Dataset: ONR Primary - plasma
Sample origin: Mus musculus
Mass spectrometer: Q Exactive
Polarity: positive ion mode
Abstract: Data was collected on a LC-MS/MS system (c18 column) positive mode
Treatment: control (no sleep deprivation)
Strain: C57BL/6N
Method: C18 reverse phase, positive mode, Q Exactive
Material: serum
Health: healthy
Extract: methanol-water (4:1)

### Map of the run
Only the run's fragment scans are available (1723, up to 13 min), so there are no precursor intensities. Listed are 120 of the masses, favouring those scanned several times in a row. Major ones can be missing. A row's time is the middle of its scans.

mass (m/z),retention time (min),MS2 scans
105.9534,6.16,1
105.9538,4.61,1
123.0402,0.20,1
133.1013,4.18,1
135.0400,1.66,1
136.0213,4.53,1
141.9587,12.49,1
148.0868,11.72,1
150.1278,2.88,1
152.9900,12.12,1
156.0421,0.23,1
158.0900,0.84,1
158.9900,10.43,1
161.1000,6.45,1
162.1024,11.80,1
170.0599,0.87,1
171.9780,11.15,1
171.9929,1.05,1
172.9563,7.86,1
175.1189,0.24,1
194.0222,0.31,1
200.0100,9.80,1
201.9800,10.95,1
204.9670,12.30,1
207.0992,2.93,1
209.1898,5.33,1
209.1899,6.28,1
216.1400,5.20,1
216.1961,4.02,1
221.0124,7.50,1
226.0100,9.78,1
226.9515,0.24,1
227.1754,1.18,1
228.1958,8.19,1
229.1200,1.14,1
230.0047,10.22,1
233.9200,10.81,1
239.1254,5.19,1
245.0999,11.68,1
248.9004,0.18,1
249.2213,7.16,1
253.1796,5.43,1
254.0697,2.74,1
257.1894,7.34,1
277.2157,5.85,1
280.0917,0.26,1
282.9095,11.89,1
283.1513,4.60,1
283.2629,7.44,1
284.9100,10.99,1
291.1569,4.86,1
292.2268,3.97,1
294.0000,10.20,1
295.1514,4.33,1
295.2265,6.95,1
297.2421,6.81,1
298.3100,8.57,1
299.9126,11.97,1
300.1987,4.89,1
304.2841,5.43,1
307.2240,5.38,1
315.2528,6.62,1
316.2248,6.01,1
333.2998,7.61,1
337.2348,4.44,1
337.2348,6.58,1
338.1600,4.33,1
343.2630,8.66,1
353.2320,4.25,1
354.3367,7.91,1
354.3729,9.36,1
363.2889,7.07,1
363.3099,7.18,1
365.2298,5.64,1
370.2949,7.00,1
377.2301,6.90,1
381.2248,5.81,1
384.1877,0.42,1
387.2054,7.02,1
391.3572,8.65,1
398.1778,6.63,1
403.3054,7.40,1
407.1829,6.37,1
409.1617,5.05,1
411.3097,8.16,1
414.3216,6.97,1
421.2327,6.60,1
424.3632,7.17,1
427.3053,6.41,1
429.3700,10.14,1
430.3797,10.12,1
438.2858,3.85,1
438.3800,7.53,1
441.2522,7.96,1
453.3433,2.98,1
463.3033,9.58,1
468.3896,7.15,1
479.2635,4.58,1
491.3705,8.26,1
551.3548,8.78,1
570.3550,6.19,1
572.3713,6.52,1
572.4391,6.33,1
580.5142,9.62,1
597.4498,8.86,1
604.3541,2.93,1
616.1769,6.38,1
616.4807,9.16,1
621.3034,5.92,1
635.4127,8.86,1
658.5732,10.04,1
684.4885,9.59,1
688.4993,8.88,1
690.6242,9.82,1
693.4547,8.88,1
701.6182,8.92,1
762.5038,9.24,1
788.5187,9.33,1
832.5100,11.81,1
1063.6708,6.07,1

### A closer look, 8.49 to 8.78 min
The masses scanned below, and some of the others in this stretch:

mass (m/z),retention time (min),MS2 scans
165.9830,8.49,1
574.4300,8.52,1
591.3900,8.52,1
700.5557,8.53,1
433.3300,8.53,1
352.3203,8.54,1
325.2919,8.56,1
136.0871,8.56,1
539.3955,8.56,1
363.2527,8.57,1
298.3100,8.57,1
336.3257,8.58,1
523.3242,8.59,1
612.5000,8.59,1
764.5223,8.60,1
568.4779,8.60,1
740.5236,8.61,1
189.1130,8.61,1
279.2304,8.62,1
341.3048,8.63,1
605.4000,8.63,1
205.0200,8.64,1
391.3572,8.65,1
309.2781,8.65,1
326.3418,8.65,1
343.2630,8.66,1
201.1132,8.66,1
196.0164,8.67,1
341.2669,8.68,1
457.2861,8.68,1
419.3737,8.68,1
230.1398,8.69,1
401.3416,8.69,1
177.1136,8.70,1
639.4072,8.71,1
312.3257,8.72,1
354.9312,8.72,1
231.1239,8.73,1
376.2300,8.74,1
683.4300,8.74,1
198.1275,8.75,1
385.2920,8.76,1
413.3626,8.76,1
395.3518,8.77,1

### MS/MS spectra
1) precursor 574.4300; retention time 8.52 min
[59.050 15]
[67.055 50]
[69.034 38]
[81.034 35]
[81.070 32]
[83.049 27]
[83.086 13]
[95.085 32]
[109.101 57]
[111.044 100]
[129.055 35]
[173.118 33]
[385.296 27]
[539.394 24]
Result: C31H60NO8+; most likely C31H56O8 as [M+NH4]+. No structure assigned. Estimated probability 0.97.
Peak formulas, by exact mass: 59.050 C3H7O+ | 67.055 C5H7+ | 69.034 C4H5O+ | 81.034 C5H5O+ | 81.070 C6H9+ | 83.049 C5H7O+ | 83.086 C6H11+ | 95.085 C7H11+ | 109.101 C8H13+ | 111.044 C6H7O2+ | 129.055 C6H9O3+ | 173.118 C9H17O3+ | 385.296 C22H41O5+ (loss of C9H19NO3) | 539.394 C31H55O7+ (loss of H2O + NH3)

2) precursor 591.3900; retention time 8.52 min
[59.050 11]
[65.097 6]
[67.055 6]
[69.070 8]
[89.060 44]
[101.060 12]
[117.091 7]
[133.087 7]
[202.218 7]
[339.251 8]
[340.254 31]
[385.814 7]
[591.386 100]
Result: Fragments with one fitting formula: 101.060 C5H9O2+, 89.060 C4H9O2+, 69.070 C5H9+, 67.055 C5H7+, 59.050 C3H7O+. Commonly read as 89.060 (polyethylene glycol unit), though other structures fit.

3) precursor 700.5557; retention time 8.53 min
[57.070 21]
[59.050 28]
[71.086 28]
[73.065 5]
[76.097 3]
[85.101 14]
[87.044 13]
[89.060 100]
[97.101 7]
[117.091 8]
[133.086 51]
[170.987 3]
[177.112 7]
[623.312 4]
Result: [M+NH4]+ of C36H74O11; a weak lead is CCCCCCCCCCCCCCCCOCCOCCOCCOCCOCCOCCOCCOCCOCCOCCO or something close to it. Estimated probability 0.52.
Peak formulas, by exact mass: 57.070 C4H9+ | 59.050 C3H7O+ | 71.086 C5H11+ | 73.065 C4H9O+ | 85.101 C6H13+ | 87.044 C4H7O2+ | 89.060 C4H9O2+ | 97.101 C7H13+ | 117.091 C6H13O2+ | 133.086 C6H13O3+ | 177.112 C8H17O4+
Possible structures for C36H74O11 [M+NH4]+ (probability): CCCCCCCCCCCCCCCCOCCOCCOCCOCCOCCOCCOCCOCCOCCOCCO (0.40) | something else (0.60)

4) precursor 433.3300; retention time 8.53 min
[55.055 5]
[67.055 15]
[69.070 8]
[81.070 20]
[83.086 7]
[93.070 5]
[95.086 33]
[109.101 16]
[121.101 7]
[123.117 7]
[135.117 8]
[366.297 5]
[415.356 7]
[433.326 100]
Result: Tentative formulas, best first: C27H45O4+, score 0.51. If C27H45O4+: fragment formulas: 135.117 C10H15+, 123.117 C9H15+, 121.101 C9H13+, 109.101 C8H13+, 95.086 C7H11+, 93.070 C7H9+, 83.086 C6H11+, 81.070 C6H9+, 69.070 C5H9+, 67.055 C5H7+, 55.055 C4H7+.

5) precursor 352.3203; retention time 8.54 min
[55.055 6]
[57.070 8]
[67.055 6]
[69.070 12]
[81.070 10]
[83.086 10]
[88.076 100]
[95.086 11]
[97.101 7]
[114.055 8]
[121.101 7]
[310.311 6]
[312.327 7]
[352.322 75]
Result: C22H42NO2+; most likely C22H41NO2 as [M+H]+. No structure assigned. Estimated probability 0.88.
Peak formulas, by exact mass: 55.055 C4H7+ | 57.070 C4H9+ | 67.055 C5H7+ | 69.070 C5H9+ | 81.070 C6H9+ | 83.086 C6H11+ | 88.076 C4H10NO+ | 95.086 C7H11+ | 97.101 C7H13+ | 114.055 C5H8NO2+ | 121.101 C9H13+ | 310.311 C20H40NO+ (loss of C2H2O) | 352.322 C22H42NO2+ (precursor)
Possible structures for C22H41NO2 [M+H]+ (probability): 1-morpholin-4-yloctadec-9-en-1-one, CCCCCCCCC=CCCCCCCCC(=O)N1CCOCC1 (0.45) | something else (0.55)

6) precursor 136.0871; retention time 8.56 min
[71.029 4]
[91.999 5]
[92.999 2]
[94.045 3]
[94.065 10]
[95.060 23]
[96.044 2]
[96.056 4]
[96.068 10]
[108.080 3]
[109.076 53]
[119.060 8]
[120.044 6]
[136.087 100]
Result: Composition C7H10N3+; not identified further. Estimated probability 1.00.
Peak formulas, by exact mass: 94.065 C6H8N+ (loss of CH2N2) | 95.060 C5H7N2+ (loss of C2H3N) | 96.056 C4H6N3+ (loss of C3H4) | 109.076 C6H9N2+ (loss of HCN) | 119.060 C7H7N2+ (loss of NH3) | 136.087 C7H10N3+ (precursor)

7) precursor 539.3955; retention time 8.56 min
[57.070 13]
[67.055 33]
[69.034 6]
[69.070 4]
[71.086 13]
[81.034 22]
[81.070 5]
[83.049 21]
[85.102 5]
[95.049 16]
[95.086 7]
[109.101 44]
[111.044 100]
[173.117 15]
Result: Tentative formulas, best first: C31H55O7+, score 0.36. Fragments with one fitting formula: 173.117 C9H17O3+, 111.044 C6H7O2+, 109.101 C8H13+, 95.086 C7H11+, 95.049 C6H7O+, 83.049 C5H7O+, 81.070 C6H9+, 81.034 C5H5O+, 71.086 C5H11+, 69.034 C4H5O+, 67.055 C5H7+, 57.070 C4H9+.

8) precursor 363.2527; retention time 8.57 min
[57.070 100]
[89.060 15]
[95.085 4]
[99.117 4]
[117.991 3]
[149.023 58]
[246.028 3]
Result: [M+H]+ of C22H34O4; a weak lead is Diheptyl phthalate, CCCCCCCOC(=O)c1ccccc1C(=O)OCCCCCCC or something close to it. Estimated probability 0.64.
Peak formulas, by exact mass: 57.070 C4H9+ | 95.085 C7H11+ | 149.023 C8H5O3+

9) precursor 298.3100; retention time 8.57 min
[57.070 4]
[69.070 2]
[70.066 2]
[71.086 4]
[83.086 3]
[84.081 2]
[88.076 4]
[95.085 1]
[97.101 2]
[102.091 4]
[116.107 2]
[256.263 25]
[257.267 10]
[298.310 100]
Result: C19H40NO+; most likely C19H39NO as [M+H]+. No structure assigned. Estimated probability 0.87.
Peak formulas, by exact mass: 57.070 C4H9+ | 69.070 C5H9+ | 70.066 C4H8N+ | 71.086 C5H11+ | 83.086 C6H11+ | 84.081 C5H10N+ | 88.076 C4H10NO+ | 95.085 C7H11+ | 97.101 C7H13+ | 102.091 C5H12NO+ (loss of C14H28) | 116.107 C6H14NO+ (loss of C13H26) | 256.263 C16H34NO+ (loss of C3H6) | 298.310 C19H40NO+ (precursor)

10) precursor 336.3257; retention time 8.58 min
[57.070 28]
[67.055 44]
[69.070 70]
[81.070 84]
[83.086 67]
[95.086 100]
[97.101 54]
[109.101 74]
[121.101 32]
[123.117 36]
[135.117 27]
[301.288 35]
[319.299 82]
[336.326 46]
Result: C22H42NO+; most likely C22H41NO as [M+H]+. No structure assigned. Estimated probability 0.93.
Peak formulas, by exact mass: 57.070 C4H9+ | 67.055 C5H7+ | 69.070 C5H9+ | 81.070 C6H9+ | 83.086 C6H11+ | 95.086 C7H11+ | 97.101 C7H13+ | 109.101 C8H13+ | 121.101 C9H13+ | 123.117 C9H15+ | 135.117 C10H15+ | 301.288 C22H37+ (loss of H2O + NH3) | 319.299 C22H39O+ (loss of NH3) | 336.326 C22H42NO+ (precursor)

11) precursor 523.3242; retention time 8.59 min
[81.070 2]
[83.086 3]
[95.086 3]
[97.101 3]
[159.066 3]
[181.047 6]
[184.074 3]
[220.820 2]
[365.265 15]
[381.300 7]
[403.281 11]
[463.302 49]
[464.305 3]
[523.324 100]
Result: C27H48NaO8+; most likely C27H48O8 as [M+Na]+. No structure assigned. Estimated probability 0.97.
Peak formulas, by exact mass: 81.070 C6H9+ | 83.086 C6H11+ | 95.086 C7H11+ | 97.101 C7H13+ | 159.066 C7H11O4+ | 181.047 C7H10NaO4+ | 381.300 C23H41O4+ (loss of C4H7NaO4) | 403.281 C23H40NaO4+ (loss of C4H8O4) | 463.302 C25H44NaO6+ (loss of C2H4O2) | 523.324 C27H48NaO8+ (precursor)

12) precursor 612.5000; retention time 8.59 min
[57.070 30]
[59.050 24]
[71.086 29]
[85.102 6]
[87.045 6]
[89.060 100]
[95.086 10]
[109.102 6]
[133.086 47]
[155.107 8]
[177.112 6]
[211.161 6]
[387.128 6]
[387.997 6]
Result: Fragments with one fitting formula: 155.107 C9H15O2+, 133.086 C6H13O3+, 109.102 C8H13+, 95.086 C7H11+, 89.060 C4H9O2+, 87.045 C4H7O2+, 85.102 C6H13+, 71.086 C5H11+, 59.050 C3H7O+, 57.070 C4H9+. Commonly read as 133.086 (polyethylene glycol unit), 89.060 (polyethylene glycol unit), though other structures fit.

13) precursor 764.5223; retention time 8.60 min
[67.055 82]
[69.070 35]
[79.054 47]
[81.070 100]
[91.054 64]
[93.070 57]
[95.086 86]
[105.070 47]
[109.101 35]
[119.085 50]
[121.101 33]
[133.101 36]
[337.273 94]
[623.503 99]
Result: Level 3: PE 38:6 | C43H74NO8P | [M+H]+. Sum composition; the individual chains are not resolved.
Peak formulas, by exact mass: 67.055 C5H7+ | 69.070 C5H9+ | 79.054 C6H7+ | 81.070 C6H9+ | 91.054 C7H7+ | 93.070 C7H9+ | 95.086 C7H11+ | 105.070 C8H9+ | 109.101 C8H13+ | 119.085 C9H11+ | 121.101 C9H13+ | 133.101 C10H13+ | 337.273 C21H37O3+ | 623.503 C41H67O4+ (loss of C2H8NO4P)

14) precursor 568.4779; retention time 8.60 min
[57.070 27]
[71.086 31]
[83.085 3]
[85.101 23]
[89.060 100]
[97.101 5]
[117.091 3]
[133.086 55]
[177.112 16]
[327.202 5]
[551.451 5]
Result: [M+NH4]+ of C30H62O8; a weak lead is CCCCCCCCCCCCCCCCOCCOCCOCCOCCOCCOCCOCCO or something close to it. Estimated probability 0.65.
Peak formulas, by exact mass: 57.070 C4H9+ | 71.086 C5H11+ | 85.101 C6H13+ | 97.101 C7H13+ | 327.202 C14H31O8+ | 551.451 C30H63O8+ (loss of NH3)

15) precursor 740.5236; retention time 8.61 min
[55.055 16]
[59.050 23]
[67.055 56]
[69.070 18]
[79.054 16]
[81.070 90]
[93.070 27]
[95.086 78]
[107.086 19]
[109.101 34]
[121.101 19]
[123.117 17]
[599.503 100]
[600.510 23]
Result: Fragments are those of a phosphatidylethanolamine. Mass fits PE 36:4, C41H74NO8P, as [M+H]+. Sum composition; the individual chains are not resolved.
Peak formulas, by exact mass: 55.055 C4H7+ | 59.050 C3H7O+ | 67.055 C5H7+ | 69.070 C5H9+ | 79.054 C6H7+ | 81.070 C6H9+ | 93.070 C7H9+ | 95.086 C7H11+ | 107.086 C8H11+ | 109.101 C8H13+ | 121.101 C9H13+ | 123.117 C9H15+ | 599.503 C39H67O4+ (loss of C2H8NO4P)

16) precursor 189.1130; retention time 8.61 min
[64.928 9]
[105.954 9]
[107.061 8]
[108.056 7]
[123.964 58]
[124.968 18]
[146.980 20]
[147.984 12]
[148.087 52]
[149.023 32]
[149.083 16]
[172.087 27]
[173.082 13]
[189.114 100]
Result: Composition C10H13N4+; not identified further. May be an in-source fragment.

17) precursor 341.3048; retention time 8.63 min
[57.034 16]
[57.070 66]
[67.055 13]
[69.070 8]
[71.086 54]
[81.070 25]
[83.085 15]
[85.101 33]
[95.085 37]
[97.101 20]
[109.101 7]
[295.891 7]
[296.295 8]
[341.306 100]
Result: Tentatively the lipid MG 18:0 (C21H42O4, [M+H-H2O]+). Estimated probability 0.57.
Peak formulas, by exact mass: 57.034 C3H5O+ | 57.070 C4H9+ | 67.055 C5H7+ | 69.070 C5H9+ | 71.086 C5H11+ | 81.070 C6H9+ | 83.085 C6H11+ | 85.101 C6H13+ | 95.085 C7H11+ | 97.101 C7H13+ | 109.101 C8H13+ | 341.306 C21H41O3+ (precursor)

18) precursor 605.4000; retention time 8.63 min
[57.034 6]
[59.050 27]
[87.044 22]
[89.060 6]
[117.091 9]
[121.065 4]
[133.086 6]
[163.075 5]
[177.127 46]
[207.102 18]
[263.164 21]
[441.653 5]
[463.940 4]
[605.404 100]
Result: Tentative formulas, best first: C30H57N2O10+, score 0.40. Fragments with one fitting formula: 121.065 C8H9O+, 117.091 C6H13O2+, 89.060 C4H9O2+, 87.044 C4H7O2+, 59.050 C3H7O+, 57.034 C3H5O+.

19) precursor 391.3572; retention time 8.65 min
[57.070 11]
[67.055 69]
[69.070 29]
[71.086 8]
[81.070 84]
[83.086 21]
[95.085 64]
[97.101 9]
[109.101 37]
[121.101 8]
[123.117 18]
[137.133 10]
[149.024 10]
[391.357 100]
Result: C26H47O2+; most likely C26H46O2 as [M+H]+. No structure assigned. Estimated probability 0.89.
Peak formulas, by exact mass: 57.070 C4H9+ | 67.055 C5H7+ | 69.070 C5H9+ | 71.086 C5H11+ | 81.070 C6H9+ | 83.086 C6H11+ | 95.085 C7H11+ | 97.101 C7H13+ | 109.101 C8H13+ | 121.101 C9H13+ | 123.117 C9H15+ | 137.133 C10H17+ | 391.357 C26H47O2+ (precursor)

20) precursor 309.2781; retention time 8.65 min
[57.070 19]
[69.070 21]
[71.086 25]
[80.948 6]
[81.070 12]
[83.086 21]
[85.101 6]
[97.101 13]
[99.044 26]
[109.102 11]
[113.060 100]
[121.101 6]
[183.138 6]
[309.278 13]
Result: Composition C20H37O2+; not identified further. Estimated probability 0.99.
Peak formulas, by exact mass: 57.070 C4H9+ | 69.070 C5H9+ | 71.086 C5H11+ | 81.070 C6H9+ | 83.086 C6H11+ | 85.101 C6H13+ | 97.101 C7H13+ | 99.044 C5H7O2+ | 109.102 C8H13+ | 113.060 C6H9O2+ (loss of C14H28) | 121.101 C9H13+ (loss of C11H24O2) | 183.138 C11H19O2+ (loss of C9H18) | 309.278 C20H37O2+ (precursor)
Possible structures for C20H36O2 [M+H]+ (probability): 3-methyl-2-[(3R,7R)-3,7,11-trimethyldodecyl]-2H-furan-5-one, CC1=CC(=O)OC1CCC(C)CCCC(C)CCCC(C)C (0.11) | 3-(4,8,12-trimethyltridecyl)-2H-furan-5-one, CC(C)CCCC(C)CCCC(C)CCCC1=CC(=O)OC1 (0.06) | something else (0.83)

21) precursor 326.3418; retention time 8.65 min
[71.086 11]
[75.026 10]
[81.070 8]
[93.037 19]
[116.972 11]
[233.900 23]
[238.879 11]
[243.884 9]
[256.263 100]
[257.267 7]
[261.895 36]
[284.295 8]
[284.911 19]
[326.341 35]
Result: Tentative composition C21H44NO+.

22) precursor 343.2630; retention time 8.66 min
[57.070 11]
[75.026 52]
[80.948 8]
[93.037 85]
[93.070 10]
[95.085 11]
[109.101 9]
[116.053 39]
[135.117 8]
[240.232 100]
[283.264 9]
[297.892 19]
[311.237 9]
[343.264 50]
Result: Tentative composition C23H35O2+. A better scan would help confirm this. Much of the strong signal is not assigned to this ion.

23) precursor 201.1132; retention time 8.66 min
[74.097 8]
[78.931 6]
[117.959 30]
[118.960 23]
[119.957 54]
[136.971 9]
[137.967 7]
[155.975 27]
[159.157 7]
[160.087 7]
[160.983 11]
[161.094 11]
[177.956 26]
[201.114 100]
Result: Reads as inorganic or metal-containing ion. Estimated probability 0.80.

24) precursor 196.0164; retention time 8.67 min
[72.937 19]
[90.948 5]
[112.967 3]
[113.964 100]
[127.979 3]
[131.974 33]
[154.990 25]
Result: Reads as inorganic or metal-containing ion. Estimated probability 0.80.

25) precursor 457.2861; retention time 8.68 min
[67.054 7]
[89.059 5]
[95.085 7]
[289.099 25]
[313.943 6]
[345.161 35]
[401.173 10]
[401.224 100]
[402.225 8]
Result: Tentative composition C28H42O3P+. Estimated probability 0.71.
Peak formulas, by exact mass: 67.054 C5H7+ | 95.085 C7H11+ | 289.099 C16H18O3P+ (loss of C12H24) | 345.161 C20H26O3P+ (loss of C8H16) | 401.224 C24H34O3P+ (loss of C4H8)
Possible structures for C28H41O3P [M+H]+ (probability): CC(C)(C)c1cc(C(C)(C)C)c2op(O)oc3c(C(C)(C)C)cc(C(C)(C)C)cc3c2c1 (0.27) | something else (0.73)

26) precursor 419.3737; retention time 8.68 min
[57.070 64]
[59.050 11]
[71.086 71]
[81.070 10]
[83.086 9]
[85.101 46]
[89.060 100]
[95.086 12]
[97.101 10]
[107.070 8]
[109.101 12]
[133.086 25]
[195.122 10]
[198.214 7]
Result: C24H51O5+; most likely C24H50O5 as [M+H]+. No structure assigned. Estimated probability 0.94.
Peak formulas, by exact mass: 57.070 C4H9+ | 59.050 C3H7O+ | 71.086 C5H11+ | 81.070 C6H9+ | 83.086 C6H11+ | 85.101 C6H13+ | 95.086 C7H11+ | 97.101 C7H13+ | 107.070 C4H11O3+ | 109.101 C8H13+ | 195.122 C8H19O5+
Possible structures for C24H50O5 [M+H]+ (probability): 2-[2-[2-(2-hexadecoxyethoxy)ethoxy]ethoxy]ethanol, CCCCCCCCCCCCCCCCOCCOCCOCCOCCO (0.49) | something else (0.51)

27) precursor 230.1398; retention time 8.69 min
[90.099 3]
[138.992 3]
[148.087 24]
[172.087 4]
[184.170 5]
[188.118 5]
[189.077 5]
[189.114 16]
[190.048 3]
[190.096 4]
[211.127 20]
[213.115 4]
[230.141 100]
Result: Composition C12H16N5+; not identified further. A better scan would help confirm this. Estimated probability 0.98.
Peak formulas, by exact mass: 148.087 C8H10N3+ (loss of C4H6N2) | 172.087 C10H10N3+ (loss of C2H6N2) | 188.118 C11H14N3+ (loss of CH2N2) | 189.114 C10H13N4+ (loss of C2H3N) | 230.141 C12H16N5+ (precursor)

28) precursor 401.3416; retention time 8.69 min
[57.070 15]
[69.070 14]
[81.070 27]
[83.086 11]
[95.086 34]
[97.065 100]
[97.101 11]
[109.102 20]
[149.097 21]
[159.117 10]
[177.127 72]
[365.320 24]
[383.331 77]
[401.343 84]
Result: Composition C27H45O2+; not identified further. Estimated probability 1.00.
Peak formulas, by exact mass: 57.070 C4H9+ | 69.070 C5H9+ | 81.070 C6H9+ | 83.086 C6H11+ | 95.086 C7H11+ | 97.065 C6H9O+ | 97.101 C7H13+ | 109.102 C8H13+ | 149.097 C10H13O+ | 159.117 C12H15+ | 177.127 C12H17O+ | 365.320 C27H41+ (loss of 2 H2O) | 383.331 C27H43O+ (loss of H2O) | 401.343 C27H45O2+ (precursor)

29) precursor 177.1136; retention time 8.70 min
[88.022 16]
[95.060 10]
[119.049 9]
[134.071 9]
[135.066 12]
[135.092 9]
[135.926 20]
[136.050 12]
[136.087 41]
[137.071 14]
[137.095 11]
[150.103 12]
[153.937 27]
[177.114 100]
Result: Tentative composition C9H13N4+. A better scan would help confirm this. Estimated probability 0.78.
Peak formulas, by exact mass: 95.060 C5H7N2+ (loss of C4H6N2) | 134.071 C7H8N3+ (loss of C2H5N) | 135.066 C6H7N4+ (loss of C3H6) | 135.092 C8H11N2+ (loss of CH2N2) | 136.087 C7H10N3+ (loss of C2H3N) | 137.095 C7H11N3+• | 150.103 C8H12N3+ (loss of HCN) | 177.114 C9H13N4+ (precursor)

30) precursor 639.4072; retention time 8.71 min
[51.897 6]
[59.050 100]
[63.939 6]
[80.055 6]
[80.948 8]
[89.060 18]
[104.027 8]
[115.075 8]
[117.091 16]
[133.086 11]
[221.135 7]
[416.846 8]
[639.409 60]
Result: Fragments with one fitting formula: 133.086 C6H13O3+, 117.091 C6H13O2+, 89.060 C4H9O2+, 59.050 C3H7O+. Commonly read as 89.060 (polyethylene glycol unit), though other structures fit.

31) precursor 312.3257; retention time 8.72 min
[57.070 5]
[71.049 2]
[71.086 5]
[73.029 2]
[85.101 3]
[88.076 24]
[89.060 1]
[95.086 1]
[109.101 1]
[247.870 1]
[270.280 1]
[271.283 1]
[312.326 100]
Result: [M+H]+ of C20H41NO; a weak lead is N-hexadecylbutanamide, CCCCCCCCCCCCCCCCNC(=O)CCC or something close to it. Estimated probability 0.50.
Peak formulas, by exact mass: 57.070 C4H9+ | 71.049 C4H7O+ | 71.086 C5H11+ | 85.101 C6H13+ | 88.076 C4H10NO+ | 95.086 C7H11+ | 270.280 C17H36NO+ (loss of C3H6) | 312.326 C20H42NO+ (precursor)
Possible structures for C20H41NO [M+H]+ (probability): N-hexadecylbutanamide, CCCCCCCCCCCCCCCCNC(=O)CCC (0.35) | N-hexadecyl-2-methylpropanamide, CCCCCCCCCCCCCCCCNC(=O)C(C)C (0.04) | something else (0.61)

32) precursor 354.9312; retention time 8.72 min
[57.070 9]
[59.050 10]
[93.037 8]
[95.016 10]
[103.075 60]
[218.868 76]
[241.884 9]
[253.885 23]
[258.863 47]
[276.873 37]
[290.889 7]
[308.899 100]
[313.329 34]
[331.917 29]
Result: Reads as inorganic or metal-containing ion. Estimated probability 0.80.

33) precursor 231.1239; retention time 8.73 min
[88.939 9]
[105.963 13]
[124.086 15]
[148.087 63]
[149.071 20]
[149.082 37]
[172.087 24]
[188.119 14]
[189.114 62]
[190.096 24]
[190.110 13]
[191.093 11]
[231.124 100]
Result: Composition C12H15N4O+; not identified further. Estimated probability 0.99.
Peak formulas, by exact mass: 124.086 C6H10N3+ (loss of C6H5NO) | 148.087 C8H10N3+ (loss of C4H5NO) | 149.071 C8H9N2O+ (loss of C4H6N2) | 149.082 C7H9N4+ (loss of C5H6O) | 172.087 C10H10N3+ (loss of C2H5NO) | 188.119 C11H14N3+ (loss of HNCO) | 189.114 C10H13N4+ (loss of C2H2O) | 190.110 C11H14N2O+• | 191.093 C9H11N4O+ (loss of C3H4) | 231.124 C12H15N4O+ (precursor)

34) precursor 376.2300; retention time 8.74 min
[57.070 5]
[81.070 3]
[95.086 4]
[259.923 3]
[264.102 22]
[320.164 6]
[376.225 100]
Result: Fragments with one fitting formula: 95.086 C7H11+, 81.070 C6H9+, 57.070 C4H9+.

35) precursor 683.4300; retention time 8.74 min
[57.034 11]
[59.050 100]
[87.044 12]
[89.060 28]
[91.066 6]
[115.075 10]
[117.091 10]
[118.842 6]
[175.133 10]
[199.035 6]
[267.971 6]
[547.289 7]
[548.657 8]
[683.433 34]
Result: Tentative formulas, best first: C44H59O6+, score 0.38. Fragments with one fitting formula: 117.091 C6H13O2+, 89.060 C4H9O2+, 87.044 C4H7O2+, 59.050 C3H7O+, 57.034 C3H5O+. Commonly read as 89.060 (polyethylene glycol unit), though other structures fit.

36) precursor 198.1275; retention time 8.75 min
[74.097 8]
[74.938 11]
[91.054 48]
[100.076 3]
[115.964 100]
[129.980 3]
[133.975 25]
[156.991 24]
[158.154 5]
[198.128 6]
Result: Composition C14H16N+; not identified further. Much of the strong signal is not assigned to this ion.

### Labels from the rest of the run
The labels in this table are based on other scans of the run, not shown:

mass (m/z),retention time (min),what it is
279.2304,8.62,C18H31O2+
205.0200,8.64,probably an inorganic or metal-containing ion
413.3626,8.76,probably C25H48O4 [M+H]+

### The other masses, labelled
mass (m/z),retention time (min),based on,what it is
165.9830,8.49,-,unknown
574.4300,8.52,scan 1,probably C31H56O8 [M+NH4]+
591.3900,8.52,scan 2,unknown
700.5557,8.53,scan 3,"tentatively CCCCCCCCCCCCCCCCOCCOCCOCCOCCOCCOCCOCCOCCOCCOCCO or an isomer, C36H74O11 [M+NH4]+, usually a lab contaminant"
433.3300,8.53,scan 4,unknown
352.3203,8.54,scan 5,probably C22H41NO2 [M+H]+
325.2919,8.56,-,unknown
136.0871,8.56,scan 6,C7H10N3+
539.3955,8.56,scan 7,unknown
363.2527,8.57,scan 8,"tentatively Diheptyl phthalate or an isomer, C22H34O4 [M+H]+, usually a lab contaminant"
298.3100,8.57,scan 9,probably C19H39NO [M+H]+
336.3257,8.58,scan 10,probably C22H41NO [M+H]+
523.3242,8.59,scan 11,probably C27H48O8 [M+Na]+
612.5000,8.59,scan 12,unknown
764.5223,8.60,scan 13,"PE 38:6, C43H74NO8P [M+H]+"
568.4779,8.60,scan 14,"tentatively CCCCCCCCCCCCCCCCOCCOCCOCCOCCOCCOCCOCCO or an isomer, C30H62O8 [M+NH4]+, usually a lab contaminant"
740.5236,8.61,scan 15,"PE 36:4, C41H74NO8P [M+H]+"
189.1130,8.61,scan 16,probably C10H13N4+
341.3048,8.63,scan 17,"tentatively MG 18:0, C21H42O4 [M+H-H2O]+"
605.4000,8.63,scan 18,unknown
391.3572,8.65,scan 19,probably C26H46O2 [M+H]+
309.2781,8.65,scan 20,C20H37O2+
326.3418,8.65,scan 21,tentatively C21H44NO+
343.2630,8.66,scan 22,tentatively C23H35O2+ (the spectrum may be mixed)
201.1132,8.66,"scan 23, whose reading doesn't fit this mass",unknown
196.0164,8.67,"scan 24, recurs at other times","probably an inorganic or metal-containing ion (perhaps background, or a peak's tail)"
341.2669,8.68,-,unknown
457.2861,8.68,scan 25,tentatively C28H42O3P+
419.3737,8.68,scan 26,probably C24H50O5 [M+H]+
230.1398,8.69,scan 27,probably C12H16N5+
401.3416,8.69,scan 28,C27H45O2+
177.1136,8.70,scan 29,tentatively C9H13N4+
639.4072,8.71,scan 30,unknown
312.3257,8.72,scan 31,"tentatively N-hexadecylbutanamide or an isomer, C20H41NO [M+H]+, usually a lab contaminant"
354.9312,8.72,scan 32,probably an inorganic or metal-containing ion
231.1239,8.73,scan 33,C12H15N4O+
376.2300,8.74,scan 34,unknown
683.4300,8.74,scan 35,unknown
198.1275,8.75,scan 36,probably C14H16N+ (the spectrum may be mixed)
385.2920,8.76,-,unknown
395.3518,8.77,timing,probably [M+H-H2O]+ of the molecule that gives 413.3626 (C25H48O4)

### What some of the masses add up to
- At 8.76 min, 2 masses probably come from one molecule, C25H48O4: 413.3626 [M+H]+ and 395.3518 [M+H-H2O]+.